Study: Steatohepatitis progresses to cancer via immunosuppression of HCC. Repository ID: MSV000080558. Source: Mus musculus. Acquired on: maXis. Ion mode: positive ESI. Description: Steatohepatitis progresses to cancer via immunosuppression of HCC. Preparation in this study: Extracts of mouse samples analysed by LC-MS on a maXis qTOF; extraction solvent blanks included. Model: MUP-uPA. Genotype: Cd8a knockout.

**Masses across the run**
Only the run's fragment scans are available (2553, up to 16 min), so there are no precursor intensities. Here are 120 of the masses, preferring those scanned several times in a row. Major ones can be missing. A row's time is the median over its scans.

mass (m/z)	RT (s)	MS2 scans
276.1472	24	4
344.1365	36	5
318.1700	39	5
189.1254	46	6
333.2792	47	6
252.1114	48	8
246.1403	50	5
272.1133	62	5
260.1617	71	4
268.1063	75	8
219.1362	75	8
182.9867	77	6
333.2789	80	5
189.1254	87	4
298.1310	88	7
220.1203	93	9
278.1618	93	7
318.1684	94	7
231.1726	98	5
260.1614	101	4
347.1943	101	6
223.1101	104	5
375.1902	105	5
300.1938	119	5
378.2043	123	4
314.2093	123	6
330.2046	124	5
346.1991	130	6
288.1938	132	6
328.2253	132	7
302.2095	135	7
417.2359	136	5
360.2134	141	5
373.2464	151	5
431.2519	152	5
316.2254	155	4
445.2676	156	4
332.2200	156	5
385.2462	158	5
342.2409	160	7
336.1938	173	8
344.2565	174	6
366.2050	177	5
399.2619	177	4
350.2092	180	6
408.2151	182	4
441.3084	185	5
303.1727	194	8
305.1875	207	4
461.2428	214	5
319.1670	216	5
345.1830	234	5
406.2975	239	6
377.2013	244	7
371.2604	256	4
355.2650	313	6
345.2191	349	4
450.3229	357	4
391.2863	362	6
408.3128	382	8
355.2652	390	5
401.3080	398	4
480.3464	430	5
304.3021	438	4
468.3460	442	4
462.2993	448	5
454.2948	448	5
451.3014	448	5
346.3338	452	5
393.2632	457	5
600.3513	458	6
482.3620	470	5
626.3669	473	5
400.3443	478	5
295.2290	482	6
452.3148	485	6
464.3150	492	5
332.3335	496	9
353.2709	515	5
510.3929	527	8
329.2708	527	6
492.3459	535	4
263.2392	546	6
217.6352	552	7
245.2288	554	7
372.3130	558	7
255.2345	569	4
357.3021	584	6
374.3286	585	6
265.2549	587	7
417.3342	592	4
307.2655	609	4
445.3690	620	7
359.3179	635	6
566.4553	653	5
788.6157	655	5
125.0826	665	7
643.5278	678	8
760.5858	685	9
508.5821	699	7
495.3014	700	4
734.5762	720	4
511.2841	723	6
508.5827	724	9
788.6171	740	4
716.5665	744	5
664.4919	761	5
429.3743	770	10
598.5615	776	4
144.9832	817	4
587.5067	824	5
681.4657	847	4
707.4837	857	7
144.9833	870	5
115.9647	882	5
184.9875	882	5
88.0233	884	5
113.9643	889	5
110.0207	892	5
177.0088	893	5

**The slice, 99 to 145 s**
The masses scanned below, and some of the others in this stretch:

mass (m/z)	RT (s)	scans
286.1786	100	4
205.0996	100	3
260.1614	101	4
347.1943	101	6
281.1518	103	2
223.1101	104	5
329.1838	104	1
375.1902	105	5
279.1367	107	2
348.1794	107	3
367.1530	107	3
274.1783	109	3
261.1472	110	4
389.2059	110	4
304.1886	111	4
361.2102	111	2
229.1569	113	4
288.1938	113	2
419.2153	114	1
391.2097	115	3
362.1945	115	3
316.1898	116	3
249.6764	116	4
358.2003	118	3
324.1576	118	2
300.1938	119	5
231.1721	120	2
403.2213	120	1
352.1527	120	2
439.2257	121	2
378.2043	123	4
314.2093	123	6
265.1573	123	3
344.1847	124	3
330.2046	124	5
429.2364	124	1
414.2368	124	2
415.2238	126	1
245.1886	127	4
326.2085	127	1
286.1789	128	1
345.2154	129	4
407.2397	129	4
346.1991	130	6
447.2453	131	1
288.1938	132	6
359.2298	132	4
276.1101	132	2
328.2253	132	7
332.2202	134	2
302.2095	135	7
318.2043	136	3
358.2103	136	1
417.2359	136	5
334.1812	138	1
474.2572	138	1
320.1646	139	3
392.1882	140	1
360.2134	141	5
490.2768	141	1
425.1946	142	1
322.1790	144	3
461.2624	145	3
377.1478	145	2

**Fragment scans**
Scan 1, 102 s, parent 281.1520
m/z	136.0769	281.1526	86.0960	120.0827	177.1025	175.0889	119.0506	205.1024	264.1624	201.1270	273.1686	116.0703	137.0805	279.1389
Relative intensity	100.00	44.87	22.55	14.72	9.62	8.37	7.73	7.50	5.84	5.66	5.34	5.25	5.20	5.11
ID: Likely Tyrosyl-Valine, CC(C)C(NC(=O)C(N)Cc1ccc(O)cc1)C(=O)O or a close isomer (C14H20N2O4, [M+H]+). Estimated probability 0.78. Likely class: Carboxylic acids and derivatives.
Peaks:
- 86.0960 = C5H12N+
- 116.0703 = C5H10NO2+
- 119.0506 = C8H7O+
- 120.0827 = C8H10N+
- 136.0769 = C8H10NO+
- 175.0889 = C10H11N2O+
- 177.1025 = C10H13N2O+
- 281.1526 = C14H21N2O4+ (precursor)

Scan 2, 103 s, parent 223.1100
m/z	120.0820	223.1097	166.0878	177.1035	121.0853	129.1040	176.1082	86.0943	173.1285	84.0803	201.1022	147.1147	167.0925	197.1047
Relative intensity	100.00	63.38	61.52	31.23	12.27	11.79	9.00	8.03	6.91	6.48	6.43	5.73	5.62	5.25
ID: Likely Glycyl-phenylalanine, NCC(=O)NC(Cc1ccccc1)C(=O)O or a close isomer (C11H14N2O3, [M+H]+). Estimated probability 0.89.
Peaks:
- 84.0803 = C5H10N+
- 120.0820 = C8H10N+
- 166.0878 = C9H12NO2+
- 177.1035 = C10H13N2O+
- 223.1097 = C11H15N2O3+ (precursor)

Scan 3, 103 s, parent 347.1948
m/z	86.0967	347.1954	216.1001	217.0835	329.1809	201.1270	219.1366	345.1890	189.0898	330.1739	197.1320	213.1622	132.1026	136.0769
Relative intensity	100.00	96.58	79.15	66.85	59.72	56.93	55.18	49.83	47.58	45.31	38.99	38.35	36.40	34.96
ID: Tentative composition C14H27N4O6+. This scan alone may not settle the call. Estimated probability 0.83.
Peaks:
- 86.0967 = C5H12N+
- 132.1026 = C6H14NO2+
- 136.0769 = C8H10NO+
- 213.1622 = C11H21N2O2+
- 216.1001 = C8H14N3O4+
- 217.0835 = C8H13N2O5+
- 219.1366 = C9H19N2O4+
- 329.1809 = C14H25N4O5+
Candidates, with the chance of each:
- 10% Ser-Gln-Leu, CC(C)CC(NC(=O)C(CCC(N)=O)NC(=O)C(N)CO)C(=O)O as [M+H]+
- 4% Ser-Gln-Ile, CCC(C)C(NC(=O)C(CCC(N)=O)NC(=O)C(N)CO)C(=O)O as [M+H]+
- 3% COC(=O)C=CC(=O)NCC(NC(=O)C(N)CC(C)C)C(=O)O as [M+NH4]+
- 83% none of these

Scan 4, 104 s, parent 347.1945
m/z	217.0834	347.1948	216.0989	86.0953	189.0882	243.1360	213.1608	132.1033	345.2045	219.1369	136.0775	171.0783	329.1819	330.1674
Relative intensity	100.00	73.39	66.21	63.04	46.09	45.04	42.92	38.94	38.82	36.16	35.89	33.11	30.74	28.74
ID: Tentative composition C14H27N4O6+. This scan alone may not settle the call. Estimated probability 0.83.
Peaks:
- 86.0953 = C5H12N+
- 132.1033 = C6H14NO2+
- 136.0775 = C8H10NO+
- 171.0783 = C7H11N2O3+
- 189.0882 = C7H13N2O4+
- 213.1608 = C11H21N2O2+
- 216.0989 = C8H14N3O4+
- 217.0834 = C8H13N2O5+
- 219.1369 = C9H19N2O4+
- 243.1360 = C11H19N2O4+
- 329.1819 = C14H25N4O5+
- 330.1674 = C14H24N3O6+
- 347.1948 = C14H27N4O6+ (precursor)
Candidates, with the chance of each:
- 10% Ser-Gln-Leu, CC(C)CC(NC(=O)C(CCC(N)=O)NC(=O)C(N)CO)C(=O)O as [M+H]+
- 4% Ser-Gln-Ile, CCC(C)C(NC(=O)C(CCC(N)=O)NC(=O)C(N)CO)C(=O)O as [M+H]+
- 3% COC(=O)C=CC(=O)NCC(NC(=O)C(N)CC(C)C)C(=O)O as [M+NH4]+
- 83% none of these

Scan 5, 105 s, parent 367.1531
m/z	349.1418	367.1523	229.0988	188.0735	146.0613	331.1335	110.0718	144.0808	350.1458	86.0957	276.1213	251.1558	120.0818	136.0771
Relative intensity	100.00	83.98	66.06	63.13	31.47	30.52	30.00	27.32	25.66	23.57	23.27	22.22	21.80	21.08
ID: Tentatively 1-beta-D-Glucopyranosyl-L-tryptophan, NC(Cc1cn(C2OC(CO)C(O)C(O)C2O)c2ccccc12)C(=O)O or a related isomer (C17H22N2O7, [M+H]+). Estimated probability 0.65.
Peaks:
- 86.0957 = C5H12N+
- 120.0818 = C8H10N+
- 136.0771 = C8H10NO+
- 144.0808 = C10H10N+
- 146.0613 = C9H8NO+
- 188.0735 = C11H10NO2+
- 229.0988 = C13H13N2O2+
- 331.1335 = C17H19N2O5+
- 349.1418 = C17H21N2O6+
- 367.1523 = C17H23N2O7+ (precursor)
Candidates for C17H22N2O7 [M+H]+, with the chance of each:
- 16% 1-beta-D-Glucopyranosyl-L-tryptophan, NC(Cc1cn(C2OC(CO)C(O)C(O)C2O)c2ccccc12)C(=O)O
- 4% Tryptophan 2-C-mannoside, NC(Cc1c(C2OC(CO)C(O)C(O)C2O)[nH]c2ccccc12)C(=O)O
- 80% none of these

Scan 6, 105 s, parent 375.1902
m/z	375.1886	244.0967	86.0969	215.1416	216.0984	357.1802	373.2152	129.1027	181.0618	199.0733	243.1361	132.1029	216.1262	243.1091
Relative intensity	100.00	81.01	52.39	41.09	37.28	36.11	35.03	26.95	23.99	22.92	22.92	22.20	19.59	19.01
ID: Ion C15H27N4O7+, likely [M+H]+ of C15H26N4O7; structure open. This scan alone may not settle the call. Estimated probability 0.87.
Peaks:
- 86.0969 = C5H12N+
- 129.1027 = C6H13N2O+
- 132.1029 = C6H14NO2+
- 181.0618 = C8H9N2O3+
- 199.0733 = C8H11N2O4+
- 215.1416 = C10H19N2O3+
- 216.0984 = C8H14N3O4+
- 243.1091 = C9H15N4O4+
- 243.1361 = C11H19N2O4+
- 357.1802 = C15H25N4O6+
- 375.1886 = C15H27N4O7+ (precursor)

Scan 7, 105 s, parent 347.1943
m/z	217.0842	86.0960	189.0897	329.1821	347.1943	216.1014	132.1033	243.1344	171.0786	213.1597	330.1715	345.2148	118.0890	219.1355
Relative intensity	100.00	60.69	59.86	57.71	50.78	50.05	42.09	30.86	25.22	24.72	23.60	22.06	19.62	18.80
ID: Tentative composition C14H27N4O6+. This scan alone may not settle the call. Estimated probability 0.81.
Peaks:
- 86.0960 = C5H12N+
- 132.1033 = C6H14NO2+
- 171.0786 = C7H11N2O3+
- 189.0897 = C7H13N2O4+
- 213.1597 = C11H21N2O2+
- 217.0842 = C8H13N2O5+
- 219.1355 = C9H19N2O4+
- 243.1344 = C11H19N2O4+
- 329.1821 = C14H25N4O5+
- 330.1715 = C14H24N3O6+
- 347.1943 = C14H27N4O6+ (precursor)
Candidates, with the chance of each:
- 10% Ser-Gln-Leu, CC(C)CC(NC(=O)C(CCC(N)=O)NC(=O)C(N)CO)C(=O)O as [M+H]+
- 4% Ser-Gln-Ile, CCC(C)C(NC(=O)C(CCC(N)=O)NC(=O)C(N)CO)C(=O)O as [M+H]+
- 3% COC(=O)C=CC(=O)NCC(NC(=O)C(N)CC(C)C)C(=O)O as [M+NH4]+
- 83% none of these

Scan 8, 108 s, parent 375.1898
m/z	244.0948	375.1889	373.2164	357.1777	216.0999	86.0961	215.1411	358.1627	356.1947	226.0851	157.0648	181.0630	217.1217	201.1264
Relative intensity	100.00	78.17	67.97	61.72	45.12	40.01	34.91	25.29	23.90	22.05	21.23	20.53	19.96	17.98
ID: Ion C15H27N4O7+, likely [M+H]+ of C15H26N4O7; structure open. Estimated probability 0.94.
Peaks:
- 86.0961 = C5H12N+
- 157.0648 = C11H9O+
- 181.0630 = C8H9N2O3+
- 215.1411 = C10H19N2O3+
- 216.0999 = C8H14N3O4+
- 244.0948 = C9H14N3O5+
- 357.1777 = C15H25N4O6+
- 358.1627 = C15H24N3O7+
- 375.1889 = C15H27N4O7+ (precursor)

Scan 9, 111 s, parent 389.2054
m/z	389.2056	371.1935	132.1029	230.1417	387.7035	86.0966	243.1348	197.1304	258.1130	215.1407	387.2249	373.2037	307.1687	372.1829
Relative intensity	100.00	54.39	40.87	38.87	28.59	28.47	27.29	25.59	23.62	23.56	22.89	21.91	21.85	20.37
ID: Ion C16H29N4O7+, likely [M+H]+ of C16H28N4O7; structure open. Estimated probability 0.93.
Peaks:
- 86.0966 = C5H12N+
- 132.1029 = C6H14NO2+
- 197.1304 = C10H17N2O2+
- 215.1407 = C10H19N2O3+
- 230.1417 = C11H20NO4+
- 243.1348 = C11H19N2O4+
- 258.1130 = C15H16NO3+
- 371.1935 = C16H27N4O6+
- 372.1829 = C16H26N3O7+
- 389.2056 = C16H29N4O7+ (precursor)

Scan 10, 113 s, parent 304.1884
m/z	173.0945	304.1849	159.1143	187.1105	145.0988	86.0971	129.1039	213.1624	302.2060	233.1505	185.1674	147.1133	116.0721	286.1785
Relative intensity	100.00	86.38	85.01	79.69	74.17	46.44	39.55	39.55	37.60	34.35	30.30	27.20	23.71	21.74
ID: Ion C13H26N3O5+, likely [M+H]+ of C13H25N3O5; structure open. Estimated probability 0.91.
Peaks:
- 86.0971 = C5H12N+
- 116.0721 = C5H10NO2+
- 129.1039 = C6H13N2O+
- 145.0988 = C6H13N2O2+
- 147.1133 = C6H15N2O2+
- 159.1143 = C7H15N2O2+
- 173.0945 = C7H13N2O3+
- 185.1674 = C10H21N2O+
- 187.1105 = C8H15N2O3+
- 213.1624 = C11H21N2O2+
- 233.1505 = C10H21N2O4+
- 286.1785 = C13H24N3O4+
- 304.1849 = C13H26N3O5+ (precursor)

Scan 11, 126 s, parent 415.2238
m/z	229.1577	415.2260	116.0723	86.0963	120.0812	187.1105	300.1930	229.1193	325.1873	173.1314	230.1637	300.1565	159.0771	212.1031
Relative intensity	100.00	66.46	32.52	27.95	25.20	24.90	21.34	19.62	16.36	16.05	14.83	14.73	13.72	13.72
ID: Ion C18H31N4O7+, likely [M+H]+ of C18H30N4O7; structure open. This scan alone may not settle the call. Estimated probability 0.71.
Peaks:
- 86.0963 = C5H12N+
- 116.0723 = C5H10NO2+
- 120.0812 = C8H10N+
- 159.0771 = C6H11N2O3+
- 173.1314 = C13H17+
- 212.1031 = C9H14N3O3+
- 229.1193 = C10H17N2O4+
- 300.1565 = C13H22N3O5+
- 300.1930 = C14H26N3O4+
- 325.1873 = C15H25N4O4+

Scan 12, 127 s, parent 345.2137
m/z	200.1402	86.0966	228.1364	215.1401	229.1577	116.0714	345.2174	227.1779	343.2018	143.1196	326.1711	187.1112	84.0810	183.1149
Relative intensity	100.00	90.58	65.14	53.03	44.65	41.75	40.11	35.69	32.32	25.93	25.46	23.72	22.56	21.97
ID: Ion C15H29N4O5+, likely [M+H]+ of C15H28N4O5; structure open. Estimated probability 0.75.
Peaks:
- 84.0810 = C5H10N+
- 86.0966 = C5H12N+
- 116.0714 = C5H10NO2+
- 143.1196 = C7H15N2O+
- 183.1149 = C9H15N2O2+
- 200.1402 = C9H18N3O2+
- 215.1401 = C10H19N2O3+
- 227.1779 = C12H23N2O2+
- 228.1364 = C10H18N3O3+
- 229.1577 = C11H21N2O3+
- 345.2174 = C15H29N4O5+ (precursor)

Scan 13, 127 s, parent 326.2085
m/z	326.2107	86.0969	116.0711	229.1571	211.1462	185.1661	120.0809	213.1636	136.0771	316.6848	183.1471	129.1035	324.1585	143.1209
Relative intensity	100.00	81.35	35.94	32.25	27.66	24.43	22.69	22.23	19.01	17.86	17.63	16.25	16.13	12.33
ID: Ion C16H28N3O4+, likely [M+H]+ of C16H27N3O4; structure open. This scan alone may not settle the call. Estimated probability 0.78.
Peaks:
- 86.0969 = C5H12N+
- 116.0711 = C5H10NO2+
- 120.0809 = C8H10N+
- 129.1035 = C6H13N2O+
- 136.0771 = C8H10NO+
- 185.1661 = C10H21N2O+
- 211.1462 = C11H19N2O2+
- 229.1571 = C11H21N2O3+
- 326.2107 = C16H28N3O4+ (precursor)
Candidates for C16H27N3O4 [M+H]+, with the chance of each:
- 27% Ile-Pro-Pro, CCC(C)C(N)C(=O)N1CCCC1C(=O)N1CCCC1C(=O)O
- 24% Leu-Pro-Pro, CC(C)CC(N)C(=O)N1CCCC1C(=O)N1CCCC1C(=O)O
- 49% none of these

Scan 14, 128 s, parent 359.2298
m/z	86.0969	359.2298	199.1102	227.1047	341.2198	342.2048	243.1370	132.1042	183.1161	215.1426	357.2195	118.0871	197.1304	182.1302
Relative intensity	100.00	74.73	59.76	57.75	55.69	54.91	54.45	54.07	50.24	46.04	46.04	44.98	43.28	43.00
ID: Tentative composition C16H31N4O5+. Estimated probability 0.79.
Peaks:
- 86.0969 = C5H12N+
- 118.0871 = C5H12NO2+
- 132.1042 = C6H14NO2+
- 182.1302 = C9H16N3O+
- 183.1161 = C14H15+
- 197.1304 = C10H17N2O2+
- 199.1102 = C9H15N2O3+
- 227.1047 = C10H15N2O4+
- 243.1370 = C11H19N2O4+
- 341.2198 = C16H29N4O4+
- 342.2048 = C16H28N3O5+
- 359.2298 = C16H31N4O5+ (precursor)
Candidates for C16H30N4O5 [M+H]+, with the chance of each:
- 8% Leu-Asn-Ile, CCC(C)C(NC(=O)C(CC(N)=O)NC(=O)C(N)CC(C)C)C(=O)O
- 6% Val-Gln-Ile, CCC(C)C(NC(=O)C(CCC(N)=O)NC(=O)C(N)C(C)C)C(=O)O
- 86% none of these

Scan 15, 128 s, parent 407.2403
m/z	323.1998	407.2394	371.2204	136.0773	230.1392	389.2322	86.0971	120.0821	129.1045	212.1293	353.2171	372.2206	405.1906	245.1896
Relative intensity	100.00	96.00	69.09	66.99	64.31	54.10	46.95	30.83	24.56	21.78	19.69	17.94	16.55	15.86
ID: Tentative composition C18H35N2O8+. Estimated probability 0.55.
Peaks:
- 86.0971 = C5H12N+
- 120.0821 = C8H10N+
- 129.1045 = C6H13N2O+
- 136.0773 = C8H10NO+
- 212.1293 = C11H18NO3+
- 230.1392 = C11H20NO4+
- 323.1998 = C17H27N2O4+
- 353.2171 = C16H33O8+
- 371.2204 = C18H31N2O6+
- 389.2322 = C18H33N2O7+
- 407.2394 = C18H35N2O8+ (precursor)

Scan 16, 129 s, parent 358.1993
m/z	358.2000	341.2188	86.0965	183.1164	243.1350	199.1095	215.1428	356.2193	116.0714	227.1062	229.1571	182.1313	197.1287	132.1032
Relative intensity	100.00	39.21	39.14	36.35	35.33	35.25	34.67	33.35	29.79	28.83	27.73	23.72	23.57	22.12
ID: Tentative composition C16H28N3O6+. Estimated probability 0.51.
Peaks:
- 86.0965 = C5H12N+
- 116.0714 = C5H10NO2+
- 132.1032 = C6H14NO2+
- 183.1164 = C14H15+
- 197.1287 = C10H17N2O2+
- 199.1095 = C9H15N2O3+
- 229.1571 = C11H21N2O3+
- 243.1350 = C11H19N2O4+
- 358.2000 = C16H28N3O6+ (precursor)

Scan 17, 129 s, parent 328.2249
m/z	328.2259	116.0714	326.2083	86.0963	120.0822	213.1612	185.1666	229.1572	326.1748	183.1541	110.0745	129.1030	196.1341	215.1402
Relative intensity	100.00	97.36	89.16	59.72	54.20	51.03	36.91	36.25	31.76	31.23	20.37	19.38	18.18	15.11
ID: Tentatively Ile-Val-Pro, CCC(C)C(N)C(=O)NC(C(=O)N1CCCC1C(=O)O)C(C)C or a related isomer (C16H29N3O4, [M+H]+). Estimated probability 0.50.
Peaks:
- 86.0963 = C5H12N+
- 116.0714 = C5H10NO2+
- 120.0822 = C8H10N+
- 129.1030 = C6H13N2O+
- 185.1666 = C10H21N2O+
- 196.1341 = C11H18NO2+
- 213.1612 = C11H21N2O2+
- 215.1402 = C10H19N2O3+
- 229.1572 = C11H21N2O3+
- 328.2259 = C16H30N3O4+ (precursor)
Candidates for C16H29N3O4 [M+H]+, with the chance of each:
- 6% Leu-Val-Pro, CC(C)CC(N)C(=O)NC(C(=O)N1CCCC1C(=O)O)C(C)C
- 6% Ile-Val-Pro, CCC(C)C(N)C(=O)NC(C(=O)N1CCCC1C(=O)O)C(C)C
- 88% none of these

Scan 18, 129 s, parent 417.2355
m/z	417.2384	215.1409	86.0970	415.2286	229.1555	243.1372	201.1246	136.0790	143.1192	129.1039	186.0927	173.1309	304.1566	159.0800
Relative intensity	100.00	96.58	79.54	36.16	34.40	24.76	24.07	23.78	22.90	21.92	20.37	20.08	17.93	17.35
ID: Ion C18H33N4O7+, likely [M+H]+ of C18H32N4O7; structure open. Estimated probability 0.77.
Peaks:
- 86.0970 = C5H12N+
- 129.1039 = C6H13N2O+
- 143.1192 = C7H15N2O+
- 173.1309 = C8H17N2O2+
- 186.0927 = C12H12NO+
- 201.1246 = C9H17N2O3+
- 215.1409 = C10H19N2O3+
- 229.1555 = C11H21N2O3+
- 304.1566 = C17H22NO4+
- 417.2384 = C18H33N4O7+ (precursor)

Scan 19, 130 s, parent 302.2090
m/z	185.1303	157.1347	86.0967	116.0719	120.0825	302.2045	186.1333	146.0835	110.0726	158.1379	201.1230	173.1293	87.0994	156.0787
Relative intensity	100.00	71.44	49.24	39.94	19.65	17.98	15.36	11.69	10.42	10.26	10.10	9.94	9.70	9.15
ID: Ion C14H28N3O4+, likely [M+H]+ of C14H27N3O4; structure open. Estimated probability 0.90.
Peaks:
- 86.0967 = C5H12N+
- 110.0726 = C5H8N3+
- 116.0719 = C5H10NO2+
- 120.0825 = C8H10N+
- 146.0835 = C6H12NO3+
- 157.1347 = C8H17N2O+
- 173.1293 = C8H17N2O2+
- 185.1303 = C9H17N2O2+
- 201.1230 = C9H17N2O3+
Candidates for C14H27N3O4 [M+H]+, with the chance of each:
- 6% Ala-Ile-Val, CCC(C)C(NC(=O)C(C)N)C(=O)NC(C(=O)O)C(C)C
- 4% Ala-Leu-Val, CC(C)CC(NC(=O)C(C)N)C(=O)NC(C(=O)O)C(C)C
- 90% none of these

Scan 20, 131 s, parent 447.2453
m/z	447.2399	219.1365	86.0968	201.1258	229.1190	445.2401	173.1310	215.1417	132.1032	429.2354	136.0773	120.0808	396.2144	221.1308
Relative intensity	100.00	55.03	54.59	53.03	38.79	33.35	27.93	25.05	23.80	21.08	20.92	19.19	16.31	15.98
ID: Mass differences fit H2O to 429.2354. Fragments with one fitting formula: 86.0968 C5H12N+. Commonly read as 86.0968 (leucine or isoleucine immonium), though other structures fit. Formula candidates: C19H35N4O8+ 0.22; C24H35N2O6+ 0.11. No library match.

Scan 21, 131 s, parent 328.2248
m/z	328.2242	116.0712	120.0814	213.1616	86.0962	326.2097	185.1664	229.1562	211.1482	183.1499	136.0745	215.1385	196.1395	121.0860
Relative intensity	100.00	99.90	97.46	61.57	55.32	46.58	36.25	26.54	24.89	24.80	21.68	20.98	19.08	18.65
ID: Tentatively Ile-Val-Pro, CCC(C)C(N)C(=O)NC(C(=O)N1CCCC1C(=O)O)C(C)C or a related isomer (C16H29N3O4, [M+H]+). Estimated probability 0.50.
Peaks:
- 86.0962 = C5H12N+
- 116.0712 = C5H10NO2+
- 120.0814 = C8H10N+
- 183.1499 = C10H19N2O+
- 185.1664 = C10H21N2O+
- 213.1616 = C11H21N2O2+
- 215.1385 = C10H19N2O3+
- 229.1562 = C11H21N2O3+
- 328.2242 = C16H30N3O4+ (precursor)
Candidates for C16H29N3O4 [M+H]+, with the chance of each:
- 6% Leu-Val-Pro, CC(C)CC(N)C(=O)NC(C(=O)N1CCCC1C(=O)O)C(C)C
- 6% Ile-Val-Pro, CCC(C)C(N)C(=O)NC(C(=O)N1CCCC1C(=O)O)C(C)C
- 88% none of these

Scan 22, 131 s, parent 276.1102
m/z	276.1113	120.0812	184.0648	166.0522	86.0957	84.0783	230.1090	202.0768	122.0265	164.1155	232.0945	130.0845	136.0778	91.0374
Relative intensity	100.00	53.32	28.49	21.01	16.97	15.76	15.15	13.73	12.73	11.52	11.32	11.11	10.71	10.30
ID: Fragments with one fitting formula: 86.0957 C5H12N+. Commonly read as 86.0957 (leucine or isoleucine immonium), though other structures fit. No confident formula. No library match.

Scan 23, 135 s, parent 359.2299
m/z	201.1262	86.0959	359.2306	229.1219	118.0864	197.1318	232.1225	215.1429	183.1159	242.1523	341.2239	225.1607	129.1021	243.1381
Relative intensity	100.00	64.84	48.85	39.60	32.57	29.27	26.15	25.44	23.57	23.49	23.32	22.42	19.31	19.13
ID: Ion C16H31N4O5+, likely [M+H]+ of C16H30N4O5; structure open. This scan alone may not settle the call. Estimated probability 0.92.
Peaks:
- 86.0959 = C5H12N+
- 118.0864 = C5H12NO2+
- 129.1021 = C6H13N2O+
- 225.1607 = C12H21N2O2+
- 242.1523 = C11H20N3O3+
- 341.2239 = C16H29N4O4+
- 359.2306 = C16H31N4O5+ (precursor)

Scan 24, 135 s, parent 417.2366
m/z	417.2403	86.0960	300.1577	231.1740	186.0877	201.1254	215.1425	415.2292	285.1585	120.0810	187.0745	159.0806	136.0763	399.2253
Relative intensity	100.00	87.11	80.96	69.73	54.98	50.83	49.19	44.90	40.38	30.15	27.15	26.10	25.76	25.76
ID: Ion C18H33N4O7+, likely [M+H]+ of C18H32N4O7; structure open. This scan alone may not settle the call. Estimated probability 0.73.
Peaks:
- 86.0960 = C5H12N+
- 120.0810 = C8H10N+
- 136.0763 = C8H10NO+
- 159.0806 = C11H11O+
- 186.0877 = C7H12N3O3+
- 201.1254 = C9H17N2O3+
- 300.1577 = C13H22N3O5+
- 399.2253 = C18H31N4O6+
- 417.2403 = C18H33N4O7+ (precursor)

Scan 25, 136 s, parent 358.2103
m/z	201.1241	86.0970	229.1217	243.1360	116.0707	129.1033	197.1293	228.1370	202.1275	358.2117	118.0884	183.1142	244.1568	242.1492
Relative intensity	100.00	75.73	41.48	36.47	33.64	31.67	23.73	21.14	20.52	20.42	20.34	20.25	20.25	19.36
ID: Fragments with one fitting formula: 118.0884 C5H12NO2+, 116.0707 C5H10NO2+, 86.0970 C5H12N+. Commonly read as 86.0970 (leucine or isoleucine immonium), though other structures fit. No confident formula. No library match.

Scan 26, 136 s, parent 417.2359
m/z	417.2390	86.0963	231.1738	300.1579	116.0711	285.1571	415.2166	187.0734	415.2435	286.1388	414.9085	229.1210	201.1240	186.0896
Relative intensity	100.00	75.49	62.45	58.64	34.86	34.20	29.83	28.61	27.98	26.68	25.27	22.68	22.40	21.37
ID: Tentative composition C18H33N4O7+. Estimated probability 0.53.
Peaks:
- 86.0963 = C5H12N+
- 116.0711 = C5H10NO2+
- 187.0734 = C7H11N2O4+
- 201.1240 = C9H17N2O3+
- 285.1571 = C12H21N4O4+
- 286.1388 = C12H20N3O5+
- 300.1579 = C13H22N3O5+
- 417.2390 = C18H33N4O7+ (precursor)

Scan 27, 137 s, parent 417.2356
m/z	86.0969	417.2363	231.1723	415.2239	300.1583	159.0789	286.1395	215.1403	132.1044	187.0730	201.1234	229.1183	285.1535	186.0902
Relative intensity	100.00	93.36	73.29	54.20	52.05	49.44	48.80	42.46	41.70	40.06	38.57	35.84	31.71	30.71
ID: Ion C18H33N4O7+, likely [M+H]+ of C18H32N4O7; structure open. This scan alone may not settle the call. Estimated probability 0.70.
Peaks:
- 86.0969 = C5H12N+
- 132.1044 = C6H14NO2+
- 159.0789 = C6H11N2O3+
- 187.0730 = C7H11N2O4+
- 201.1234 = C9H17N2O3+
- 215.1403 = C10H19N2O3+
- 229.1183 = C10H17N2O4+
- 231.1723 = C11H23N2O3+
- 286.1395 = C12H20N3O5+
- 300.1583 = C13H22N3O5+
- 417.2363 = C18H33N4O7+ (precursor)

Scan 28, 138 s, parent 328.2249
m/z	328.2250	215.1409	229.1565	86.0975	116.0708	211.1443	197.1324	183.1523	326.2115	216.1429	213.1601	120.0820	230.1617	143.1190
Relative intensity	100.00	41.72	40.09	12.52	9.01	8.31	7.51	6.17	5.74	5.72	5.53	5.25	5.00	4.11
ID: Ion C16H30N3O4+, likely [M+H]+ of C16H29N3O4; structure open. Estimated probability 0.97.
Peaks:
- 86.0975 = C5H12N+
- 116.0708 = C5H10NO2+
- 120.0820 = C8H10N+
- 143.1190 = C7H15N2O+
- 197.1324 = C15H17+
- 211.1443 = C11H19N2O2+
- 213.1601 = C11H21N2O2+
- 215.1409 = C10H19N2O3+
- 229.1565 = C11H21N2O3+
- 328.2250 = C16H30N3O4+ (precursor)
Candidates for C16H29N3O4 [M+H]+, with the chance of each:
- 24% CCC(C)C(NC(=O)C1CCCN1C(=O)C(N)C(C)C)C(=O)O
- 17% Diprotin B, CC(C)CC(NC(=O)C1CCCN1C(=O)C(N)C(C)C)C(=O)O
- 7% Ile-Pro-Val, CCC(C)C(N)C(=O)N1CCCC1C(=O)NC(C(=O)O)C(C)C
- 52% none of these

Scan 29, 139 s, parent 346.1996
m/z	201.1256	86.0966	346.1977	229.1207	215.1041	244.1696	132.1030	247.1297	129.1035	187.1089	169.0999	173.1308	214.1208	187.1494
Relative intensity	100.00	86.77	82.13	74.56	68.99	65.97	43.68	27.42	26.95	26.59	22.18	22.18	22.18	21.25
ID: Ion C15H28N3O6+, likely [M+H]+ of C15H27N3O6; structure open. Estimated probability 0.90.
Peaks:
- 86.0966 = C5H12N+
- 129.1035 = C6H13N2O+
- 132.1030 = C6H14NO2+
- 169.0999 = C8H13N2O2+
- 173.1308 = C8H17N2O2+
- 187.1089 = C8H15N2O3+
- 187.1494 = C14H19+
- 201.1256 = C9H17N2O3+
- 214.1208 = C9H16N3O3+
- 215.1041 = C9H15N2O4+
- 229.1207 = C10H17N2O4+
- 244.1696 = C11H22N3O3+
- 247.1297 = C10H19N2O5+
- 346.1977 = C15H28N3O6+ (precursor)

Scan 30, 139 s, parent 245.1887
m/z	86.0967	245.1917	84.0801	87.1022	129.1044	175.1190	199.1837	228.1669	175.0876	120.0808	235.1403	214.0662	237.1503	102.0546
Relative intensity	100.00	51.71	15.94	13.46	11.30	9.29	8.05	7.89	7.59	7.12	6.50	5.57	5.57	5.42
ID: Fragments with one fitting formula: 86.0967 C5H12N+. Commonly read as 86.0967 (leucine or isoleucine immonium), though other structures fit. Formula candidates: C12H25N2O3+ 0.37. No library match.

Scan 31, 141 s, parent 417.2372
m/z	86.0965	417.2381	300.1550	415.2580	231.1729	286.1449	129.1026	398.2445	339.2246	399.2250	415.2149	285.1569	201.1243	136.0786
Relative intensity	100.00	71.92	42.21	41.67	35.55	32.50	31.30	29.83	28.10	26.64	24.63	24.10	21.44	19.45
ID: Ion C18H33N4O7+, likely [M+H]+ of C18H32N4O7; structure open. This scan alone may not settle the call. Estimated probability 0.72.
Peaks:
- 86.0965 = C5H12N+
- 129.1026 = C6H13N2O+
- 201.1243 = C9H17N2O3+
- 285.1569 = C12H21N4O4+
- 286.1449 = C17H20NO3+
- 300.1550 = C13H22N3O5+
- 399.2250 = C18H31N4O6+
- 417.2381 = C18H33N4O7+ (precursor)

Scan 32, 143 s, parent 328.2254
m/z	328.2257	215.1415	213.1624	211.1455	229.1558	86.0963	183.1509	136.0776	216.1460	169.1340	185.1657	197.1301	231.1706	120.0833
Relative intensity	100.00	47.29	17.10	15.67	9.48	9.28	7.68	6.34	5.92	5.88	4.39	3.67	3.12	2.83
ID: Tentatively Ile-Pro-Val, CCC(C)C(N)C(=O)N1CCCC1C(=O)NC(C(=O)O)C(C)C or a related isomer (C16H29N3O4, [M+H]+). Estimated probability 0.51.
Peaks:
- 86.0963 = C5H12N+
- 120.0833 = C8H10N+
- 136.0776 = C8H10NO+
- 169.1340 = C9H17N2O+
- 183.1509 = C10H19N2O+
- 185.1657 = C10H21N2O+
- 197.1301 = C10H17N2O2+
- 211.1455 = C11H19N2O2+
- 213.1624 = C11H21N2O2+
- 215.1415 = C10H19N2O3+
- 229.1558 = C11H21N2O3+
- 231.1706 = C11H23N2O3+
- 328.2257 = C16H30N3O4+ (precursor)
Candidates for C16H29N3O4 [M+H]+, with the chance of each:
- 14% Ile-Pro-Val, CCC(C)C(N)C(=O)N1CCCC1C(=O)NC(C(=O)O)C(C)C
- 6% Leu-Pro-Val, CC(C)CC(N)C(=O)N1CCCC1C(=O)NC(C(=O)O)C(C)C
- 3% Leu-Val-Pro, CC(C)CC(N)C(=O)NC(C(=O)N1CCCC1C(=O)O)C(C)C
- 77% none of these

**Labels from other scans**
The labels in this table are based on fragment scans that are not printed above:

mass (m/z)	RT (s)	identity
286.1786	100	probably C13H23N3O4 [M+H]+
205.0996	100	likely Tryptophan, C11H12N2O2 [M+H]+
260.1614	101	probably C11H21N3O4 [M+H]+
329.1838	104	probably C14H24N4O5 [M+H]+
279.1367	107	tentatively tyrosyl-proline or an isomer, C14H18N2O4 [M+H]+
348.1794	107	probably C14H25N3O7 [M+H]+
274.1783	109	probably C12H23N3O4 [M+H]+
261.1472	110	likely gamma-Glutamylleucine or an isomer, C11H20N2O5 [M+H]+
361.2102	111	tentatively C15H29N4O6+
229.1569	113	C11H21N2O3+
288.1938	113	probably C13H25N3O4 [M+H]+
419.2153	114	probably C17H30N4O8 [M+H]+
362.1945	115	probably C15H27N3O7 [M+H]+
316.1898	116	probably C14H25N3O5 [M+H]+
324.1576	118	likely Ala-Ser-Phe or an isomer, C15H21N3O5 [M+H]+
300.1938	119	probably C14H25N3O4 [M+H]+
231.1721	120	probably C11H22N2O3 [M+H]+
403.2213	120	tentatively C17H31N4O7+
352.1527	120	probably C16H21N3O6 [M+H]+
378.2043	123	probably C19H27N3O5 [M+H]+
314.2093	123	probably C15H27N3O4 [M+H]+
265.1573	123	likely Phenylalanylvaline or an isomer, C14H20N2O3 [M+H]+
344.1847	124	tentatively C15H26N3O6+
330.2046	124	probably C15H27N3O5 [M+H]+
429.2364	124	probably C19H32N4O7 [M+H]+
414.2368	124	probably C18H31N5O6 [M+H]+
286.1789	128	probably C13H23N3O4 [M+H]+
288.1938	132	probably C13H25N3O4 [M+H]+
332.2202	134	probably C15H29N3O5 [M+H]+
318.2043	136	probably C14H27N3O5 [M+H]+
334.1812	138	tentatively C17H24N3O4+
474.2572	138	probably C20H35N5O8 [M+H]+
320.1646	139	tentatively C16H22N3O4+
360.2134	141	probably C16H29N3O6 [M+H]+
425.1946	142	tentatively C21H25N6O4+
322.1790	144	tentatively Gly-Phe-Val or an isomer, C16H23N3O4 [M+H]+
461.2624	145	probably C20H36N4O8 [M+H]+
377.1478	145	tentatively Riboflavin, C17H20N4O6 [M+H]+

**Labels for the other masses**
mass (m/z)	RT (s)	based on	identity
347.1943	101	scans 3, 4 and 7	tentatively C14H27N4O6+
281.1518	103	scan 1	likely Tyrosyl-Valine or an isomer, C14H20N2O4 [M+H]+
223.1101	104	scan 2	likely Glycyl-phenylalanine or an isomer, C11H14N2O3 [M+H]+
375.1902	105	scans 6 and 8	probably C15H26N4O7 [M+H]+
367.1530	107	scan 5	tentatively 1-beta-D-Glucopyranosyl-L-tryptophan or an isomer, C17H22N2O7 [M+H]+
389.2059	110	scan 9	probably C16H28N4O7 [M+H]+
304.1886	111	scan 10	probably C13H25N3O5 [M+H]+
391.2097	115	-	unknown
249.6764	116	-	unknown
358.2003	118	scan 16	tentatively C16H28N3O6+
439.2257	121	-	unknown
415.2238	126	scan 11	probably C18H30N4O7 [M+H]+
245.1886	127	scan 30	unknown
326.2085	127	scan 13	probably C16H27N3O4 [M+H]+
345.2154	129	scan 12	probably C15H28N4O5 [M+H]+
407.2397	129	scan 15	tentatively C18H35N2O8+
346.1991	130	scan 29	probably C15H27N3O6 [M+H]+
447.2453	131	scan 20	unknown
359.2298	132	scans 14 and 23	probably C16H30N4O5 [M+H]+
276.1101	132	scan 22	unknown
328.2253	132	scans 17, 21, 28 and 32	tentatively Ile-Val-Pro or an isomer, C16H29N3O4 [M+H]+
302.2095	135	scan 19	probably C14H27N3O4 [M+H]+
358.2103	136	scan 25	unknown
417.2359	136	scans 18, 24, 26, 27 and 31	probably C18H32N4O7 [M+H]+
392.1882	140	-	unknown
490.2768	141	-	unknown